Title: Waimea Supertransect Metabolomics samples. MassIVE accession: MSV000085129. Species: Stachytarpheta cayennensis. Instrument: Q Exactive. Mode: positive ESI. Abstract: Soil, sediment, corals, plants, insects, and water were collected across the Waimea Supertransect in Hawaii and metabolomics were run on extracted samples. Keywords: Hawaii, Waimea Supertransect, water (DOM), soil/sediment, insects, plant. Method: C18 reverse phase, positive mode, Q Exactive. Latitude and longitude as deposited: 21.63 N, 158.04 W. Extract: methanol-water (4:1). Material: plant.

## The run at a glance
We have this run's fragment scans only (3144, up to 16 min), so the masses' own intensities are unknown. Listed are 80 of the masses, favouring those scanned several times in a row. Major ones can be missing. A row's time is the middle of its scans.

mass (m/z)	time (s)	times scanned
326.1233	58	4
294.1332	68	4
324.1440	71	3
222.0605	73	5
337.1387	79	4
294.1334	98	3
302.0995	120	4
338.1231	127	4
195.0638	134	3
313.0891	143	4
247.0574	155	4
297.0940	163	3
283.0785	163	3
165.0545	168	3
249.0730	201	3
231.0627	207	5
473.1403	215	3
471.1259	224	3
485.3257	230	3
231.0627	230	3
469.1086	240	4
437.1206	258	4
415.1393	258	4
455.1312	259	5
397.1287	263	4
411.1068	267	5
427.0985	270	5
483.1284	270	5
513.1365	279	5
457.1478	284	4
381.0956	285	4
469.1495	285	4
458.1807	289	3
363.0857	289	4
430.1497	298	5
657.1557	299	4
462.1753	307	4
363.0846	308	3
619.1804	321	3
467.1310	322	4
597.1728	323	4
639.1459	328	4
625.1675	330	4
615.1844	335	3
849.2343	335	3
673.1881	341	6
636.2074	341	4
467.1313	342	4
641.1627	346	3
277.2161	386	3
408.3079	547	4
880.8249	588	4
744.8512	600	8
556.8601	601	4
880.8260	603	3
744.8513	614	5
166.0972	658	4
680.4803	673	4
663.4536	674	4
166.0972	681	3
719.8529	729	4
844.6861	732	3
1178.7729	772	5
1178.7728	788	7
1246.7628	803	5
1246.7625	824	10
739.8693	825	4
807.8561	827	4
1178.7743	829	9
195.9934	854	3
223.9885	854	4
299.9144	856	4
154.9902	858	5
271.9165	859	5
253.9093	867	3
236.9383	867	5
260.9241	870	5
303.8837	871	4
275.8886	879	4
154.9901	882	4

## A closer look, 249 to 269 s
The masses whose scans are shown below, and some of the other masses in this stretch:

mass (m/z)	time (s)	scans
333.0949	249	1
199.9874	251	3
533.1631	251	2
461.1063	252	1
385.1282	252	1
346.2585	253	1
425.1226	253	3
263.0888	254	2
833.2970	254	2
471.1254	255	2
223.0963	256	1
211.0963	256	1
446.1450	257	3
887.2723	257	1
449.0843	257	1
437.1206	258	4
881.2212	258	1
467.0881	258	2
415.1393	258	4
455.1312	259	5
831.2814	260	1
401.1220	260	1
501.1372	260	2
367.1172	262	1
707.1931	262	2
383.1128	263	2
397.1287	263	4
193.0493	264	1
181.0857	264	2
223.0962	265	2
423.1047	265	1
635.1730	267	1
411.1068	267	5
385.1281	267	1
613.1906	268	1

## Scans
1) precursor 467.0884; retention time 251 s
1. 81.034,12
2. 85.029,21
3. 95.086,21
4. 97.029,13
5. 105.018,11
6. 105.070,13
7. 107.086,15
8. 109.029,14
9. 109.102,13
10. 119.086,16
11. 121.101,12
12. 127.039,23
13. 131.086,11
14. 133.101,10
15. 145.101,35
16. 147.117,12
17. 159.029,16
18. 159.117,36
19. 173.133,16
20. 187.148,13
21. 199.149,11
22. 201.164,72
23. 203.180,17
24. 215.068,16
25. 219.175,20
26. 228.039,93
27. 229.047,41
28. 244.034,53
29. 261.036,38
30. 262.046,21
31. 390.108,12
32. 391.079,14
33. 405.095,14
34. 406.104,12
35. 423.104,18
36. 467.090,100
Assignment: Formula candidates: C17H24ClN2O9S+, score 0.13. Fragments with one fitting formula: 173.133 C13H17+, 159.117 C12H15+, 159.029 C6H7O5+, 147.117 C11H15+, 145.101 C11H13+, 133.101 C10H13+, 131.086 C10H11+, 127.039 C6H7O3+, 121.101 C9H13+, 119.086 C9H11+, 109.102 C8H13+, 109.029 C6H5O2+, 107.086 C8H11+, 105.070 C8H9+, 105.018 C3H5O4+, 97.029 C5H5O2+, 95.086 C7H11+, 85.029 C4H5O2+, 81.034 C5H5O+.

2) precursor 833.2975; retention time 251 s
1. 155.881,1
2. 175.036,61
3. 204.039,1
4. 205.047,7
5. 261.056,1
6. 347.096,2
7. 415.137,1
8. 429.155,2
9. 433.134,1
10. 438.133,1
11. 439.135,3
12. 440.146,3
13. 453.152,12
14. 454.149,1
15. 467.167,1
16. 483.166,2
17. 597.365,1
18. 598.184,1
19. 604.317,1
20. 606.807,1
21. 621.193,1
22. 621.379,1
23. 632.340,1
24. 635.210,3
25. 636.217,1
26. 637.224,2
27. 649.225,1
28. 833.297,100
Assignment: Ion C42H50NaO16+, likely [M+Na]+ of C42H50O16; structure open. Confidence 0.83.
Possible structures for C42H50O16 [M+Na]+ (probability): COc1cc(C(O)C(CO)Oc2c(OC)cc(C3OCC4C(c5cc(OC)c(OC(CO)C(O)c6ccc(O)c(OC)c6)c(OC)c5)OCC34)cc2OC)ccc1O: 0.22 | COc1cc(C(O)C(CO)Oc2ccc(C(O)C(CO)Oc3c(OC)cc(C4OCC5C(c6cc(OC)c(O)c(OC)c6)OCC45)cc3OC)cc2OC)ccc1O: 0.06 | COc1cc(C(O)C(CO)Oc2c(OC)cc(C(O)C(CO)Oc3c(OC)cc(C4Oc5c(OC)cc(C=CCO)cc5C4CO)cc3OC)cc2OC)ccc1O: 0.05 | COc1cc(C(O)C(CO)Oc2c(OC)cc(C3OCC4C(c5cc(OC)c(OC(CO)C(O)c6cccc(O)c6OC)c(OC)c5)OCC34)cc2OC)ccc1O: 0.04 | something else: 0.63
Assigned peaks: m/z 833.297 C42H50NaO16+ (precursor) | m/z 635.210 C32H36NaO12+ | m/z 453.152 C23H26NaO8+ | m/z 439.135 C31H19O3+ | m/z 205.047 C9H10NaO4+ | m/z 175.036 C8H8NaO3+

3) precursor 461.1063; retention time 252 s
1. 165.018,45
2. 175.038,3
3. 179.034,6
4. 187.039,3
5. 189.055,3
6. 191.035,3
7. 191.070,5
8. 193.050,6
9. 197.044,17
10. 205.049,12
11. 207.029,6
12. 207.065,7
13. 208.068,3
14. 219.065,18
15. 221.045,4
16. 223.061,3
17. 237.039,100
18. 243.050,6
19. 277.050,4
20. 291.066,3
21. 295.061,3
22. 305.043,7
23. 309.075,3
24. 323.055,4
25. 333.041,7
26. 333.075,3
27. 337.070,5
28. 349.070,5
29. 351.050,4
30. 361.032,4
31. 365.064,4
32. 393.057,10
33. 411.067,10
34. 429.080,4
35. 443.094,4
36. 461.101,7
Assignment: Formula candidates: C16H22N4O10P+, score 0.34.

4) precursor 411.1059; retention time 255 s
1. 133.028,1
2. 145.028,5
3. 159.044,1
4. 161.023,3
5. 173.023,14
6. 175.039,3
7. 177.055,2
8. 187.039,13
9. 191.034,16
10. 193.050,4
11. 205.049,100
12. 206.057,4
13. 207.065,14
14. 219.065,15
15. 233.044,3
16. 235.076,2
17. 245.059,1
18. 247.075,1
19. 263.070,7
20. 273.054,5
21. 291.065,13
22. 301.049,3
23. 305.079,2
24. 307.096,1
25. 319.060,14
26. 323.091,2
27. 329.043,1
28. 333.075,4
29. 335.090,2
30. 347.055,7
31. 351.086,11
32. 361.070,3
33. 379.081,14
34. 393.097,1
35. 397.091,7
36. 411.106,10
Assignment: Ion formula probably C22H19O8+. Confidence 0.50.
Assigned peaks: m/z 411.106 C22H19O8+ (precursor) | m/z 397.091 C21H17O8+ | m/z 351.086 C20H15O6+ | m/z 347.055 C20H11O6+ | m/z 319.060 C19H11O5+ | m/z 291.065 C18H11O4+ | m/z 263.070 C17H11O3+ | m/z 219.065 C12H11O4+ | m/z 207.065 C11H11O4+ | m/z 205.049 C11H9O4+ | m/z 191.034 C10H7O4+ | m/z 187.039 C11H7O3+ | m/z 145.028 C9H5O2+

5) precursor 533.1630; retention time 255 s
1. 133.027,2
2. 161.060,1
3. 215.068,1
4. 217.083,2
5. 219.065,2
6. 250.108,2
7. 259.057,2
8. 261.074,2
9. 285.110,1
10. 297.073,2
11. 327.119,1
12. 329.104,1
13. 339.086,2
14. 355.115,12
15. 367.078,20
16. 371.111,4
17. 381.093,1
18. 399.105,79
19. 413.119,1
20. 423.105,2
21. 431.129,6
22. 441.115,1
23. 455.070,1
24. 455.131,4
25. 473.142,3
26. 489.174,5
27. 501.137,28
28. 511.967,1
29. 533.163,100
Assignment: Ion formula probably C24H30NaO12+. Confidence 0.79.
Assigned peaks: m/z 533.163 C24H30NaO12+ (precursor) | m/z 501.137 C23H26NaO11+ | m/z 489.174 C23H30NaO10+ | m/z 455.131 C22H24NaO9+ | m/z 399.105 C19H20NaO8+ | m/z 371.111 C18H20NaO7+ | m/z 367.078 C18H16NaO7+ | m/z 355.115 C18H20NaO6+

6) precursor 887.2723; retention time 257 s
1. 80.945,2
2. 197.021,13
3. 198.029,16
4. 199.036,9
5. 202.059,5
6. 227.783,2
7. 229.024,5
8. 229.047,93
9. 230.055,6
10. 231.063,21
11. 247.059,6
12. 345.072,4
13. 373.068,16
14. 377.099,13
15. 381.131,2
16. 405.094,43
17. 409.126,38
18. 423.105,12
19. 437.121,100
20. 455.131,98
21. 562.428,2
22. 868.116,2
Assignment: Ion formula probably C44H48NaO18+. Confidence 0.70.
Assigned peaks: m/z 455.131 C22H24NaO9+ | m/z 437.121 C22H22NaO8+ | m/z 423.105 C21H20NaO8+ | m/z 409.126 C21H22NaO7+ | m/z 405.094 C21H18NaO7+ | m/z 373.068 C20H14NaO6+ | m/z 247.059 C11H12NaO5+ | m/z 231.063 C11H12NaO4+ | m/z 229.047 C11H10NaO4+ | m/z 199.036 C10H8NaO3+ | m/z 198.029 C10H7NaO3+• | m/z 197.021 C10H6NaO3+

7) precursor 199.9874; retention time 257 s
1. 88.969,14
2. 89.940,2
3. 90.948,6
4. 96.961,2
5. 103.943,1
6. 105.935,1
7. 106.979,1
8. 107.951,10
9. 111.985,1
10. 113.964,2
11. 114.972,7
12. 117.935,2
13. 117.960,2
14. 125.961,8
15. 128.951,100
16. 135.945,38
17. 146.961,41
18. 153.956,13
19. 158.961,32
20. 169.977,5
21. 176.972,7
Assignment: Likely inorganic or metal-containing ion. Confidence 0.80.

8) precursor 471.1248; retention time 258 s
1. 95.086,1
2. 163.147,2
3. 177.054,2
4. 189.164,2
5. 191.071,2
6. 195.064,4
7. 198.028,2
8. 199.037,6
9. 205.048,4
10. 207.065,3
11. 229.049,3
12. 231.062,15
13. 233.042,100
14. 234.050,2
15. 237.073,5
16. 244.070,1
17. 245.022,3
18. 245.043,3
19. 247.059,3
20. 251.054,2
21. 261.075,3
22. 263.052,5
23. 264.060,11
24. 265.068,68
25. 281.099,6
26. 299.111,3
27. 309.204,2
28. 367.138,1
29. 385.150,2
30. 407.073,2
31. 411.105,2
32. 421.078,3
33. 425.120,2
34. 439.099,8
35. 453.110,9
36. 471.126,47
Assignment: Unknown.

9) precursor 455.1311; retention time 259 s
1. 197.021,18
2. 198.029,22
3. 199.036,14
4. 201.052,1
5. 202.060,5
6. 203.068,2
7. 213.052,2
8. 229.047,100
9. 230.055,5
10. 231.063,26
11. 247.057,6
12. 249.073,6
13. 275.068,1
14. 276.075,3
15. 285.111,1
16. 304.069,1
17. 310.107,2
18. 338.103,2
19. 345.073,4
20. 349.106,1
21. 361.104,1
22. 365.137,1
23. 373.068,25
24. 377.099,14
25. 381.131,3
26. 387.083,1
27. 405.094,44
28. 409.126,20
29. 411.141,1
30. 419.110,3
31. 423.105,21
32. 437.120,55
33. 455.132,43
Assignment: Ion formula probably C22H24NaO9+. Confidence 0.66.
Assigned peaks: m/z 455.132 C22H24NaO9+ (precursor) | m/z 437.120 C22H22NaO8+ | m/z 423.105 C21H20NaO8+ | m/z 409.126 C21H22NaO7+ | m/z 377.099 C20H18NaO6+ | m/z 249.073 C11H14NaO5+ | m/z 231.063 C11H12NaO4+ | m/z 229.047 C11H10NaO4+ | m/z 199.036 C10H8NaO3+ | m/z 198.029 C10H7NaO3+• | m/z 197.021 C10H6NaO3+

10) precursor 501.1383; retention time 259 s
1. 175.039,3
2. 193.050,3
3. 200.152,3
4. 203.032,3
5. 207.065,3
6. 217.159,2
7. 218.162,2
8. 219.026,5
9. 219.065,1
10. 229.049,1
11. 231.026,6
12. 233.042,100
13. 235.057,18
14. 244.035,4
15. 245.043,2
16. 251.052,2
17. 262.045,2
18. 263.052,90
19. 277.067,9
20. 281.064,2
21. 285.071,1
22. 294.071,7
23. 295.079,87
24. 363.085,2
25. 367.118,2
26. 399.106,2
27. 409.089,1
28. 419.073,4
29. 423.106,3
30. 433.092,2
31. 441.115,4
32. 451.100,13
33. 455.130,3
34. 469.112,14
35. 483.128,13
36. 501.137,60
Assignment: Ion C23H26NaO11+, likely [M+Na]+ of C23H26O11; structure open. Confidence 0.85.
Assigned peaks: m/z 501.137 C23H26NaO11+ (precursor) | m/z 483.128 C23H24NaO10+ | m/z 469.112 C22H22NaO10+ | m/z 295.079 C12H16NaO7+ | m/z 263.052 C11H12NaO6+ | m/z 235.057 C10H12NaO5+ | m/z 233.042 C10H10NaO5+ | m/z 231.026 C10H8NaO5+ | m/z 219.026 C9H8NaO5+

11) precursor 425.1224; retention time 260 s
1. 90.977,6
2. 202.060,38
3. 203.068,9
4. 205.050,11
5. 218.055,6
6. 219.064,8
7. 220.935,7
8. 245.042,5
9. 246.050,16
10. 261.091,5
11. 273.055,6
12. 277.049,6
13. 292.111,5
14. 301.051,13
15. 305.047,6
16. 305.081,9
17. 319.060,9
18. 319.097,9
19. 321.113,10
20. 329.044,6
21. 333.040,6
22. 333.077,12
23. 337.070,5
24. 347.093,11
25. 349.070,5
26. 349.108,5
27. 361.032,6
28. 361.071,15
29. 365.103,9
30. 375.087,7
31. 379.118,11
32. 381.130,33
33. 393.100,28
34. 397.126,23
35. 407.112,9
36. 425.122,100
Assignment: Ion formula probably C23H21O8+.

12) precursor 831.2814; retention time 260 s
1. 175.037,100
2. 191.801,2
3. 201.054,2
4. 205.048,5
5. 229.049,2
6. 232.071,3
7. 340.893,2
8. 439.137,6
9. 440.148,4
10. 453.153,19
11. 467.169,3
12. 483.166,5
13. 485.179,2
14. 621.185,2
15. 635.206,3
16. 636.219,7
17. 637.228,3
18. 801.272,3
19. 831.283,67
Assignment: Ion C42H48NaO16+, likely [M+Na]+ of C42H48O16; structure open. Confidence 0.83.
Possible structures for C42H48O16 [M+Na]+ (probability): COc1cc(C(=O)C(CO)Oc2c(OC)cc(C3OCC4C(c5cc(OC)c(OC(CO)C(O)c6ccc(O)c(OC)c6)c(OC)c5)OCC34)cc2OC)ccc1O (in silico): 0.07 | COc1cc(C(=O)C(CO)Oc2ccc(C(O)C(CO)Oc3c(OC)cc(C4OCC5C(c6cc(OC)c(O)c(OC)c6)OCC45)cc3OC)cc2OC)ccc1O (in silico): 0.03 | COc1cc(C(=O)C(CO)Oc2c(OC)cc(C3OCC4C(c5cc(OC)c(OC(CO)C(O)c6cccc(O)c6OC)c(OC)c5)OCC34)cc2OC)ccc1O (in silico): 0.03 | something else: 0.87
Assigned peaks: m/z 831.283 C42H48NaO16+ (precursor) | m/z 483.166 C26H27O9+ | m/z 453.153 C23H26NaO8+ | m/z 439.137 C22H24NaO8+ | m/z 205.048 C9H10NaO4+ | m/z 175.037 C8H8NaO3+

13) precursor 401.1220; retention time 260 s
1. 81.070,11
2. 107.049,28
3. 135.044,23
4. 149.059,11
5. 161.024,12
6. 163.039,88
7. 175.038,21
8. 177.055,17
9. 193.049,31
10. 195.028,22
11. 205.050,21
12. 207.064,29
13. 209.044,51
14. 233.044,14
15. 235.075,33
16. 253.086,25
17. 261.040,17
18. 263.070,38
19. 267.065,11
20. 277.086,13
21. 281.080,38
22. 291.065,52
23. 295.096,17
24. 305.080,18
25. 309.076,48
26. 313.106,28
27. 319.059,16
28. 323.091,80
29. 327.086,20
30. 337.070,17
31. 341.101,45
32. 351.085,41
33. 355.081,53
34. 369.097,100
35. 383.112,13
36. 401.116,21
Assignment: Reads as calcium adduct ion (CaC15H25N2O8+). Confidence 0.72.

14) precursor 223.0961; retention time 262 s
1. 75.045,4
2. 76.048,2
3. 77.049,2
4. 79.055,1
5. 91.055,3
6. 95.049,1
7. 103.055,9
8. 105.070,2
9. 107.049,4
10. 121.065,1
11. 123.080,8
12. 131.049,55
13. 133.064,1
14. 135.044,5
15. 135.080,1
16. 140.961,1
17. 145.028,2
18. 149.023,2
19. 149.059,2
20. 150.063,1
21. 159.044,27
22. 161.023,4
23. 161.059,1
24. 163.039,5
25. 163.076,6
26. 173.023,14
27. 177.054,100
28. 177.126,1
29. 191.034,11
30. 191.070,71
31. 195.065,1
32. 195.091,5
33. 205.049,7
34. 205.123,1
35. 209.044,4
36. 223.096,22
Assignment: Ion C12H15O4+, likely [M+H]+ of C12H14O4; structure open. Confidence 0.89.
Possible structures for C12H14O4 [M+H]+ (probability): dimethyl 2-benzylpropanedioate, COC(=O)C(Cc1ccccc1)C(=O)OC: 0.06 | dimethyl 3,3a,6,6a-tetrahydropentalene-1,4-dicarboxylate, COC(=O)C1=CCC2C(C(=O)OC)=CCC12: 0.04 | something else: 0.90
Assigned peaks: m/z 223.096 C12H15O4+ (precursor) | m/z 191.070 C11H11O3+ | m/z 177.054 C10H9O3+ | m/z 163.076 C10H11O2+ | m/z 163.039 C9H7O3+ | m/z 159.044 C10H7O2+ | m/z 135.044 C8H7O2+ | m/z 131.049 C9H7O+ | m/z 123.080 C8H11O+ | m/z 107.049 C7H7O+ | m/z 103.055 C8H7+

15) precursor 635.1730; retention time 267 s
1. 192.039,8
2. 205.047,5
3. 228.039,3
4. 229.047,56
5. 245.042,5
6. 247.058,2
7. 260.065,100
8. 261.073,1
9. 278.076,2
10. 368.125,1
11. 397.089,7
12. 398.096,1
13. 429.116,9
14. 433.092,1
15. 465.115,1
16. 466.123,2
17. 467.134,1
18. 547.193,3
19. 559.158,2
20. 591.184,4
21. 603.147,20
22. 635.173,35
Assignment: Ion formula probably C31H32NaO13+. Confidence 0.66.
Assigned peaks: m/z 635.173 C31H32NaO13+ (precursor) | m/z 603.147 C30H28NaO12+ | m/z 429.116 C20H22NaO9+ | m/z 397.089 C19H18NaO8+ | m/z 260.065 C12H13NaO5+• | m/z 245.042 C11H10NaO5+ | m/z 229.047 C11H10NaO4+ | m/z 205.047 C9H10NaO4+

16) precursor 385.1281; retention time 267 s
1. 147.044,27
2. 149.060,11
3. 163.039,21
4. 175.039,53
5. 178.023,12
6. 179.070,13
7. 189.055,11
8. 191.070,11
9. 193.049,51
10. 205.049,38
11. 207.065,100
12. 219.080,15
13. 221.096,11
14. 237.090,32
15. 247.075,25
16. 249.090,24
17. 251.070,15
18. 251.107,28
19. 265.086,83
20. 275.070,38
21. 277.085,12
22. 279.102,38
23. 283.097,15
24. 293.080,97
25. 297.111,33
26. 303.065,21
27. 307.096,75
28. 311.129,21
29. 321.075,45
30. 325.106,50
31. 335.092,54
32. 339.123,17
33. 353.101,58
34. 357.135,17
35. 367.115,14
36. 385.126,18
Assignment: Ion C21H21O7+, likely [M+H]+ of C21H20O7; structure open. Confidence 0.71.
Assigned peaks: m/z 385.126 C21H21O7+ (precursor) | m/z 357.135 C20H21O6+ | m/z 339.123 C20H19O5+ | m/z 335.092 C20H15O5+ | m/z 311.129 C19H19O4+ | m/z 307.096 C19H15O4+ | m/z 303.065 C19H11O4+ | m/z 283.097 C17H15O4+ | m/z 279.102 C18H15O3+ | m/z 275.070 C18H11O3+ | m/z 265.086 C17H13O3+ | m/z 251.107 C17H15O2+ | m/z 251.070 C16H11O3+ | m/z 221.096 C16H13O+ | m/z 219.080 C16H11O+ | m/z 207.065 C11H11O4+ | m/z 205.049 C11H9O4+ | m/z 193.049 C10H9O4+ | m/z 191.070 C11H11O3+ | m/z 189.055 C11H9O3+ | m/z 179.070 C10H11O3+ | m/z 175.039 C10H7O3+ | m/z 163.039 C9H7O3+ | m/z 149.060 C9H9O2+ | m/z 147.044 C9H7O2+

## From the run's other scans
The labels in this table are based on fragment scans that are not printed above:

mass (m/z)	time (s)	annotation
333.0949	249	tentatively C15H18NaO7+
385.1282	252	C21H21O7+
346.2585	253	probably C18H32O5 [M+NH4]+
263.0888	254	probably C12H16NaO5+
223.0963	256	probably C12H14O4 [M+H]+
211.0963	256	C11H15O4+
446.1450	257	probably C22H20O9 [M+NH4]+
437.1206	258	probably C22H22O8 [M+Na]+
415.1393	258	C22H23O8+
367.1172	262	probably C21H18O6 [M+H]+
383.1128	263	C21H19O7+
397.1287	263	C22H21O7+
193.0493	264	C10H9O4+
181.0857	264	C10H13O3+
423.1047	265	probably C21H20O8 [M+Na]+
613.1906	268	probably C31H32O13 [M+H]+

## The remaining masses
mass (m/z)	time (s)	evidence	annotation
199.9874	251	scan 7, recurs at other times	probably an inorganic or metal-containing ion (perhaps background, or a peak's tail)
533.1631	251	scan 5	tentatively C24H30NaO12+
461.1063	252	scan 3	not assigned
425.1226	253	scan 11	tentatively C23H21O8+
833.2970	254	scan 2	probably C42H50O16 [M+Na]+
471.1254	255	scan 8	not assigned
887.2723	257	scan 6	tentatively C44H48NaO18+
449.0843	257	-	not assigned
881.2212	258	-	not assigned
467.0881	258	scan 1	not assigned
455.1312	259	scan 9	tentatively C22H24NaO9+
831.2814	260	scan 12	probably C42H48O16 [M+Na]+
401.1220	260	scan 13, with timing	probably [M+H]+ of the molecule that gives 423.1047 (C21H20O8)
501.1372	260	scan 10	probably C23H26O11 [M+Na]+
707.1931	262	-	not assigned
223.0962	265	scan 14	probably C12H14O4 [M+H]+
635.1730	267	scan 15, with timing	probably [M+Na]+ of the molecule that gives 613.1906 (C31H32O13)
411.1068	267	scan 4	tentatively C22H19O8+
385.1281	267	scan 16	probably C21H20O7 [M+H]+

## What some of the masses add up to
- At 265 s, 2 masses probably come from one molecule, C21H20O8: 423.1047 [M+Na]+ and 401.1220 [M+H]+.
- At 268 s, 2 masses probably come from one molecule, C31H32O13: 613.1906 [M+H]+ and 635.1730 [M+Na]+.